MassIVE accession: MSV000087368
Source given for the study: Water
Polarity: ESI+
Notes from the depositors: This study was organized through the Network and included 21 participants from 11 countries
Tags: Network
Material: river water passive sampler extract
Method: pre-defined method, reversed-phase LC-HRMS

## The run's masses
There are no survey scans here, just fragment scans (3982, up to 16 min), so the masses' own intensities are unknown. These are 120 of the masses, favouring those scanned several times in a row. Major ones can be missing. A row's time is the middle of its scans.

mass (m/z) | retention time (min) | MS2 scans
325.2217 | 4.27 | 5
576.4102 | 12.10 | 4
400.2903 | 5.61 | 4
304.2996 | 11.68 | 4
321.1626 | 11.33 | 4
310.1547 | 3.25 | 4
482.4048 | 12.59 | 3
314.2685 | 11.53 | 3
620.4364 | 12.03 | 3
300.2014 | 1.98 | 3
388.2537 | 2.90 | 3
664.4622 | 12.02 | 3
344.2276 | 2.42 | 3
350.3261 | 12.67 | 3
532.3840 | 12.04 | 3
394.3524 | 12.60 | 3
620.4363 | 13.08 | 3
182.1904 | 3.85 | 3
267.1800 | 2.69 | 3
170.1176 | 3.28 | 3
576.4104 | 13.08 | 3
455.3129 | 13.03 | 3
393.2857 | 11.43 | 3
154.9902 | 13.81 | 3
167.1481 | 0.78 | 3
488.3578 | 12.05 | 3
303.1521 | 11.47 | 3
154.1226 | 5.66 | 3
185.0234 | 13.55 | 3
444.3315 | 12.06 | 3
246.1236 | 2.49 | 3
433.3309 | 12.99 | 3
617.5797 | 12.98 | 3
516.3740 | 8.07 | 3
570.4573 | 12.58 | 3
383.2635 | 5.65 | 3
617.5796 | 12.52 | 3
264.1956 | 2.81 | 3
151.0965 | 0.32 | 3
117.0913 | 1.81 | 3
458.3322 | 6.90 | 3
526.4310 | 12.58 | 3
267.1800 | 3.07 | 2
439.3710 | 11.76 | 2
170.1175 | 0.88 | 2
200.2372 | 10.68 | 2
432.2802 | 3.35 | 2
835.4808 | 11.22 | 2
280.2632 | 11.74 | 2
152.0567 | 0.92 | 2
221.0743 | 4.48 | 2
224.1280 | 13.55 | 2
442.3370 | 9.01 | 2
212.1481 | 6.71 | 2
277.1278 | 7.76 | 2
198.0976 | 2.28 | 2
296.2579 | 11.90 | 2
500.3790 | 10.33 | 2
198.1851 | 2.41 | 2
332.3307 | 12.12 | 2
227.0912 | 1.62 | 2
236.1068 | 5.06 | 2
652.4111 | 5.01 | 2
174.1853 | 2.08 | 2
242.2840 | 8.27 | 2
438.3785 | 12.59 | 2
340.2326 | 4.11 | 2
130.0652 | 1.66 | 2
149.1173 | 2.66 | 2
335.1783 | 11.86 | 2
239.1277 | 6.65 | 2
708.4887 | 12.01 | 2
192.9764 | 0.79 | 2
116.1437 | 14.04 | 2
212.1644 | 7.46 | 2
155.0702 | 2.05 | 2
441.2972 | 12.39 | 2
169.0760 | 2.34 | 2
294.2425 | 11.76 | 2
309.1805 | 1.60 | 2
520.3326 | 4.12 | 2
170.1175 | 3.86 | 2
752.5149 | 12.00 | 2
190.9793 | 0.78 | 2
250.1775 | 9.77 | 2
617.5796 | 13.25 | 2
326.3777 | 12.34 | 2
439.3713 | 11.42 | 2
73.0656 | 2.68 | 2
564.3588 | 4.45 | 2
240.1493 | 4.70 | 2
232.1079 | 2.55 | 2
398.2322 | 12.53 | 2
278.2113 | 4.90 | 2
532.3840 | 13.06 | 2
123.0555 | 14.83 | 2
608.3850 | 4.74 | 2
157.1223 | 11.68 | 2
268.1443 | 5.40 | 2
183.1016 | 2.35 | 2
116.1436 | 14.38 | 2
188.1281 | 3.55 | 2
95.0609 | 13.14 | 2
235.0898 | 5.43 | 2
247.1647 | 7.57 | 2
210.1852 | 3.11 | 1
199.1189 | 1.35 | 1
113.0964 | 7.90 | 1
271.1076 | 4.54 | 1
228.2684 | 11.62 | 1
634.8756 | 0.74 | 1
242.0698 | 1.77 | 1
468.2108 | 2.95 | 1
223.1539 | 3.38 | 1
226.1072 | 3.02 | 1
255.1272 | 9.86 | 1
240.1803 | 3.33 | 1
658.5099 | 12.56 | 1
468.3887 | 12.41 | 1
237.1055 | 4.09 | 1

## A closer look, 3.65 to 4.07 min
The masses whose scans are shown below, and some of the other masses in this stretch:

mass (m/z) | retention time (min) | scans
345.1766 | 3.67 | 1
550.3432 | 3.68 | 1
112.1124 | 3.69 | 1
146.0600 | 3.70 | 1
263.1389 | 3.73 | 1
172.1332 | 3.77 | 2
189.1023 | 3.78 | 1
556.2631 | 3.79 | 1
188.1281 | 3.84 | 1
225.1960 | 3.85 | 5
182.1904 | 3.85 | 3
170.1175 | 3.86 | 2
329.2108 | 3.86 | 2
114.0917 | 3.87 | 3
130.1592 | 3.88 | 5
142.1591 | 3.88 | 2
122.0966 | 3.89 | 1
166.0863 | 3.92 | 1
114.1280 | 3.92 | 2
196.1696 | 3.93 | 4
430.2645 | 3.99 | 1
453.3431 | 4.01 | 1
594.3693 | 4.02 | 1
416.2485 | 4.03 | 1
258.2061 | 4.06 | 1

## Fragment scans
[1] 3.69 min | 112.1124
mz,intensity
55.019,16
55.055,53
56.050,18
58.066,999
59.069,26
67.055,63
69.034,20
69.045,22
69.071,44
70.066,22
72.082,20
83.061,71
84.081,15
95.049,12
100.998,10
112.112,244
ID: The ion is C7H14N+.
Possible structures for C7H14N [M]+ (probability):
  1,1-dimethyl-3,6-dihydro-2H-pyridin-1-ium, C[N+]1(C)CC=CCC1, p=0.41
  C=CC1CC[N+]1(C)C (in silico), p=0.03
  none of these, p=0.56
Assigned peaks:
  55.055: C4H7+
  58.066: C3H8N+
  67.055: C5H7+
  69.071: C5H9+
  112.112: C7H14N+ (precursor)

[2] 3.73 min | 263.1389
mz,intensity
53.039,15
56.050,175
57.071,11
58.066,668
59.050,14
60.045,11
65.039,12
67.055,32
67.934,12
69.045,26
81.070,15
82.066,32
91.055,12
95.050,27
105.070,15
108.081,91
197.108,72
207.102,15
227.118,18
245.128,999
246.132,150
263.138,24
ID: The ion is C14H19N2O3+.
Assigned peaks:
  56.050: C3H6N+
  58.066: C3H8N+
  108.081: C7H10N+
  197.108: C13H13N2+
  245.128: C14H17N2O2+
  263.138: C14H19N2O3+ (precursor)

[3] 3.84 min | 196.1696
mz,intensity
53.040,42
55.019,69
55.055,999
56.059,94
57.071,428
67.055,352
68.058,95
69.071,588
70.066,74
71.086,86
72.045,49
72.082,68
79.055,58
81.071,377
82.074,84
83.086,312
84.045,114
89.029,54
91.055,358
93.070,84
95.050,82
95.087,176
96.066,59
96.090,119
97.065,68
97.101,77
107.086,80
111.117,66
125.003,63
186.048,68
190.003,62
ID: The ion is C12H22NO+.
Assigned peaks:
  53.040: C4H5+
  55.019: C3H3O+
  55.055: C4H7+
  57.071: C4H9+
  67.055: C5H7+
  69.071: C5H9+
  70.066: C4H8N+
  71.086: C5H11+
  72.045: C3H6NO+
  72.082: C4H10N+
  79.055: C6H7+
  81.071: C6H9+
  83.086: C6H11+
  84.045: C4H6NO+
  91.055: C7H7+
  93.070: C7H9+
  95.050: C6H7O+
  95.087: C7H11+
  97.065: C6H9O+
  97.101: C7H13+
  107.086: C8H11+
  111.117: C8H15+

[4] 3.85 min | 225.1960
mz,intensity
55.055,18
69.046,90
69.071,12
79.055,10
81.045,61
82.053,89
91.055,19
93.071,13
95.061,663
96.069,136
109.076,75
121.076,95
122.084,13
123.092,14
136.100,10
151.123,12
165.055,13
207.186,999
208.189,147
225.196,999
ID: Ion C13H25N2O+, likely [M+H]+ of C13H24N2O; structure open.
Possible structures for C13H24N2O [M+H]+ (probability):
  1-(1H-imidazol-2-yl)decan-1-ol, CCCCCCCCCC(O)c1ncc[nH]1, p=0.31
  none of these, p=0.69
Assigned peaks:
  69.046: C3H5N2+
  81.045: C4H5N2+
  95.061: C5H7N2+
  109.076: C6H9N2+
  121.076: C7H9N2+
  207.186: C13H23N2+
  225.196: C13H25N2O+ (precursor)

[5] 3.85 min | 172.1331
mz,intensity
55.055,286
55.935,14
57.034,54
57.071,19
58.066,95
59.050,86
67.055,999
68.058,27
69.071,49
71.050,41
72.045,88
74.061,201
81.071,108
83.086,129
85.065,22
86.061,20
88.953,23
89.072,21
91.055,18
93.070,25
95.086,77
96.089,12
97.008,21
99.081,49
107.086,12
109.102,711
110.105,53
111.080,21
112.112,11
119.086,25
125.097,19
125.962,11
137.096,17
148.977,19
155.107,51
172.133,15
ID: The ion is C9H18NO2+.
Assigned peaks:
  55.055: C4H7+
  57.034: C3H5O+
  59.050: C3H7O+
  67.055: C5H7+
  69.071: C5H9+
  71.050: C4H7O+
  81.071: C6H9+
  83.086: C6H11+
  95.086: C7H11+
  99.081: C6H11O+
  109.102: C8H13+
  155.107: C9H15O2+
  172.133: C9H18NO2+ (precursor)

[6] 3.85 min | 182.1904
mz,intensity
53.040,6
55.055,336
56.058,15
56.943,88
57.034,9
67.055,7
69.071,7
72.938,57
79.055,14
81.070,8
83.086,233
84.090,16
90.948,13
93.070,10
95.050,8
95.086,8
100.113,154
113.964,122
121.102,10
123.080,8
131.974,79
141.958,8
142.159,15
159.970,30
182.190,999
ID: The ion is C12H24N+.
Assigned peaks:
  55.055: C4H7+
  79.055: C6H7+
  83.086: C6H11+
  100.113: C6H14N+
  142.159: C9H20N+
  182.190: C12H24N+ (precursor)

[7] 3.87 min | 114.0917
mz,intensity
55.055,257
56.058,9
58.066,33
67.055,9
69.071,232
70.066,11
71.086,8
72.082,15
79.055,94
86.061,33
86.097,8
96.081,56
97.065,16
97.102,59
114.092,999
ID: The ion is C6H12NO+.
Assigned peaks:
  55.055: C4H7+
  58.066: C3H8N+
  69.071: C5H9+
  70.066: C4H8N+
  72.082: C4H10N+
  79.055: C6H7+
  86.061: C4H8NO+
  96.081: C6H10N+
  97.065: C6H9O+
  114.092: C6H12NO+ (precursor)

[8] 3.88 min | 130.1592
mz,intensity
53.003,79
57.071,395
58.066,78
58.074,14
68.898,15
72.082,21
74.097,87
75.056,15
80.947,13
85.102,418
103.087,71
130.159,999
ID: The ion is C8H20N+. Class: Organonitrogen compounds.
Assigned peaks:
  57.071: C4H9+
  58.066: C3H8N+
  72.082: C4H10N+
  74.097: C4H12N+
  85.102: C6H13+
  130.159: C8H20N+ (precursor)

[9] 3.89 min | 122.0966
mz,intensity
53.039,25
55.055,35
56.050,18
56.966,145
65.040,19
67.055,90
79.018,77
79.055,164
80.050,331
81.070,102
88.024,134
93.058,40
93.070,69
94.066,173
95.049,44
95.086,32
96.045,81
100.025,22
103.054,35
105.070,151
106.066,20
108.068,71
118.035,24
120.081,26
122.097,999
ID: The ion is C8H12N+.
Assigned peaks:
  53.039: C4H5+
  55.055: C4H7+
  56.050: C3H6N+
  65.040: C5H5+
  67.055: C5H7+
  79.055: C6H7+
  80.050: C5H6N+
  81.070: C6H9+
  93.058: C6H7N+•
  93.070: C7H9+
  94.066: C6H8N+
  95.086: C7H11+
  105.070: C8H9+
  106.066: C7H8N+
  122.097: C8H12N+ (precursor)

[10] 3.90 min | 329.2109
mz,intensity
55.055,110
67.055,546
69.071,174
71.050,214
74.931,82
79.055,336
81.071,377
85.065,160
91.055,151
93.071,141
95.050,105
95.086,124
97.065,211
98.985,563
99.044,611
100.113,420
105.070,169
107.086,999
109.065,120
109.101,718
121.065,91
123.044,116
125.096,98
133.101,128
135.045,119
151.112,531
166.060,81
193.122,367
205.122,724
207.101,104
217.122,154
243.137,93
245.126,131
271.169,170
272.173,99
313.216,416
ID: The ion is C21H29O3+.
Assigned peaks:
  55.055: C4H7+
  67.055: C5H7+
  69.071: C5H9+
  71.050: C4H7O+
  79.055: C6H7+
  81.071: C6H9+
  85.065: C5H9O+
  91.055: C7H7+
  93.071: C7H9+
  95.050: C6H7O+
  95.086: C7H11+
  97.065: C6H9O+
  99.044: C5H7O2+
  105.070: C8H9+
  107.086: C8H11+
  109.065: C7H9O+
  109.101: C8H13+
  121.065: C8H9O+
  123.044: C7H7O2+
  125.096: C8H13O+
  133.101: C10H13+
  135.045: C8H7O2+
  151.112: C10H15O+
  193.122: C12H17O2+
  205.122: C13H17O2+
  217.122: C14H17O2+

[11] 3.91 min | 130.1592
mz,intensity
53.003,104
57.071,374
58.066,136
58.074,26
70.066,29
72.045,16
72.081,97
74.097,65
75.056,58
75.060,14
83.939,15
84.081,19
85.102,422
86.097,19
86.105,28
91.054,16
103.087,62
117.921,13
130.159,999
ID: The ion is C8H20N+. Class: Organonitrogen compounds.
Assigned peaks:
  57.071: C4H9+
  58.066: C3H8N+
  72.081: C4H10N+
  74.097: C4H12N+
  85.102: C6H13+
  86.097: C5H12N+
  130.159: C8H20N+ (precursor)

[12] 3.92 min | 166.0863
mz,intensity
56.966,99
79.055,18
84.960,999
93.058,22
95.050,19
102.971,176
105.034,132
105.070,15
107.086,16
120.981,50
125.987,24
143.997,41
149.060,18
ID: Ion formula probably C9H12NO2+. Much of the strong signal is not assigned to this ion.

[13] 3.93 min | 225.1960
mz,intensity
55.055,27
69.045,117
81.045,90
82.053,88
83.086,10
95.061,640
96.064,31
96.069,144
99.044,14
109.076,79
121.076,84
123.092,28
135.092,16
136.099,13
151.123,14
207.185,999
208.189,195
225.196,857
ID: Ion C13H25N2O+, likely [M+H]+ of C13H24N2O; structure open.
Possible structures for C13H24N2O [M+H]+ (probability):
  1-(1H-imidazol-2-yl)decan-1-ol, CCCCCCCCCC(O)c1ncc[nH]1, p=0.31
  none of these, p=0.69
Assigned peaks:
  69.045: C3H5N2+
  81.045: C4H5N2+
  95.061: C5H7N2+
  109.076: C6H9N2+
  121.076: C7H9N2+
  207.185: C13H23N2+
  225.196: C13H25N2O+ (precursor)

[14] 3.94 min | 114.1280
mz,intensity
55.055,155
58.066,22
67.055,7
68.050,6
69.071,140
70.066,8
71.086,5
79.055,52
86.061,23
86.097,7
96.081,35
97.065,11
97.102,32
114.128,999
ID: Ion C7H16N+, likely [M+H]+ of C7H15N; structure open.
Possible structures for C7H15N [M+H]+ (probability):
  Azocane, C1CCCNCCC1, p=0.11
  2,6-Dimethylpiperidine, CC1CCCC(C)N1, p=0.05
  2-ethylpiperidine, CCC1CCCCN1, p=0.05
  2,4-dimethylpiperidine, CC1CCNC(C)C1, p=0.04
  none of these, p=0.75
Assigned peaks:
  55.055: C4H7+
  58.066: C3H8N+
  69.071: C5H9+
  70.066: C4H8N+
  86.097: C5H12N+
  97.102: C7H13+
  114.128: C7H16N+ (precursor)

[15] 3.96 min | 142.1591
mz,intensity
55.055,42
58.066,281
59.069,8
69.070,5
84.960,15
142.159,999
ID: The ion is C9H20N+.
Possible structures for C9H20N [M]+ (probability):
  1,1-dimethyl-2-propylpyrrolidin-1-ium, CCCC1CCC[N+]1(C)C, p=0.16
  1,1,2,2,3-pentamethylpyrrolidin-1-ium, CC1CC[N+](C)(C)C1(C)C, p=0.07
  1,1,3,5-tetramethylpiperidin-1-ium, CC1CC(C)C[N+](C)(C)C1, p=0.07
  none of these, p=0.70
Assigned peaks:
  55.055: C4H7+
  58.066: C3H8N+
  142.159: C9H20N+ (precursor)

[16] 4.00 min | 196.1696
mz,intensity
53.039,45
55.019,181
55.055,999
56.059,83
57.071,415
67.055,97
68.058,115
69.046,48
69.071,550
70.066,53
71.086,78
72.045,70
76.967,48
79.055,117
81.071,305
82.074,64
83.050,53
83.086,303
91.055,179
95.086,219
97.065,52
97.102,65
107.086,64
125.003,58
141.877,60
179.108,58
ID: The ion is C12H22NO+.
Assigned peaks:
  53.039: C4H5+
  55.019: C3H3O+
  55.055: C4H7+
  57.071: C4H9+
  67.055: C5H7+
  69.071: C5H9+
  70.066: C4H8N+
  71.086: C5H11+
  72.045: C3H6NO+
  79.055: C6H7+
  81.071: C6H9+
  83.050: C5H7O+
  83.086: C6H11+
  91.055: C7H7+
  95.086: C7H11+
  97.065: C6H9O+
  97.102: C7H13+
  107.086: C8H11+

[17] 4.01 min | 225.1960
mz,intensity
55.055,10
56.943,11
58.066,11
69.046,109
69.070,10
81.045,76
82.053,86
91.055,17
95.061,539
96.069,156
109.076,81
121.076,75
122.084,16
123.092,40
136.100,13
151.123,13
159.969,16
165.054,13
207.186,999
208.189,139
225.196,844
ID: Ion C13H25N2O+, likely [M+H]+ of C13H24N2O; structure open.
Possible structures for C13H24N2O [M+H]+ (probability):
  1-(1H-imidazol-2-yl)decan-1-ol, CCCCCCCCCC(O)c1ncc[nH]1, p=0.31
  none of these, p=0.69
Assigned peaks:
  69.046: C3H5N2+
  81.045: C4H5N2+
  95.061: C5H7N2+
  109.076: C6H9N2+
  121.076: C7H9N2+
  123.092: C7H11N2+
  207.186: C13H23N2+
  225.196: C13H25N2O+ (precursor)

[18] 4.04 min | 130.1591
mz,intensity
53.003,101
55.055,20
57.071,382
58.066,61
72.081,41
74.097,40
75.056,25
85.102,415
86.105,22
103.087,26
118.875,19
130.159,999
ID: The ion is C8H20N+. Class: Organonitrogen compounds.
Assigned peaks:
  55.055: C4H7+
  57.071: C4H9+
  58.066: C3H8N+
  72.081: C4H10N+
  74.097: C4H12N+
  85.102: C6H13+
  130.159: C8H20N+ (precursor)

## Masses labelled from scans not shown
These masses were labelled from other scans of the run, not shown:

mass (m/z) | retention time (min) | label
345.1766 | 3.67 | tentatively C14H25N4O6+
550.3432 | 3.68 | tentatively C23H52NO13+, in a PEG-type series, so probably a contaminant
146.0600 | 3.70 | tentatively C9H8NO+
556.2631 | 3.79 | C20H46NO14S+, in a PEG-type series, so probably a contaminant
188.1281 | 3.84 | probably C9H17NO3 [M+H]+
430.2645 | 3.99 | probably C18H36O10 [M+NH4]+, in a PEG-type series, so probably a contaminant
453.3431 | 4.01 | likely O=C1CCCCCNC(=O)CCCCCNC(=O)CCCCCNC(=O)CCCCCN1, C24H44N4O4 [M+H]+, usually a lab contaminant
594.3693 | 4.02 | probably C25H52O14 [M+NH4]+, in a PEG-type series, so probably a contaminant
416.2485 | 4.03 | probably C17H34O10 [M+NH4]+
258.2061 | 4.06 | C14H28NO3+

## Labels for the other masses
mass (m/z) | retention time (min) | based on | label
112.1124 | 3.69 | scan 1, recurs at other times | C7H14N+ (perhaps background, or a peak's tail)
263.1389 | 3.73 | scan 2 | C14H19N2O3+
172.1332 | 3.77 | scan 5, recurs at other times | C9H18NO2+ (perhaps background, or a peak's tail)
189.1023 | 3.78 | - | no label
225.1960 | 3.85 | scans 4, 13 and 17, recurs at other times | probably C13H24N2O [M+H]+ (perhaps background, or a peak's tail)
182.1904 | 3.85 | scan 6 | C12H24N+
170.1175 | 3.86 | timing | probably [M+H-H2O]+ of the molecule that gives 188.1281 (C9H17NO3)
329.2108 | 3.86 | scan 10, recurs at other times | C21H29O3+ (perhaps background, or a peak's tail)
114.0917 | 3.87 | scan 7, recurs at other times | C6H12NO+ (perhaps background, or a peak's tail)
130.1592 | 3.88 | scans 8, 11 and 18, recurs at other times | C8H20N+ (perhaps background, or a peak's tail)
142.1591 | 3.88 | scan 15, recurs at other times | C9H20N+ (perhaps background, or a peak's tail)
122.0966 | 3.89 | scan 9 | C8H12N+
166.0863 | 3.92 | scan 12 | tentatively C9H12NO2+ (the spectrum may be mixed)
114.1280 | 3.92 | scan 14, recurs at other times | probably C7H15N [M+H]+ (perhaps background, or a peak's tail)
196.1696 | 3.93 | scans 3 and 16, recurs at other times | C12H22NO+ (perhaps background, or a peak's tail)

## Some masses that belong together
- At 3.84 min, 2 masses probably come from one molecule, C9H17NO3: 188.1281 [M+H]+ and 170.1175 [M+H-H2O]+.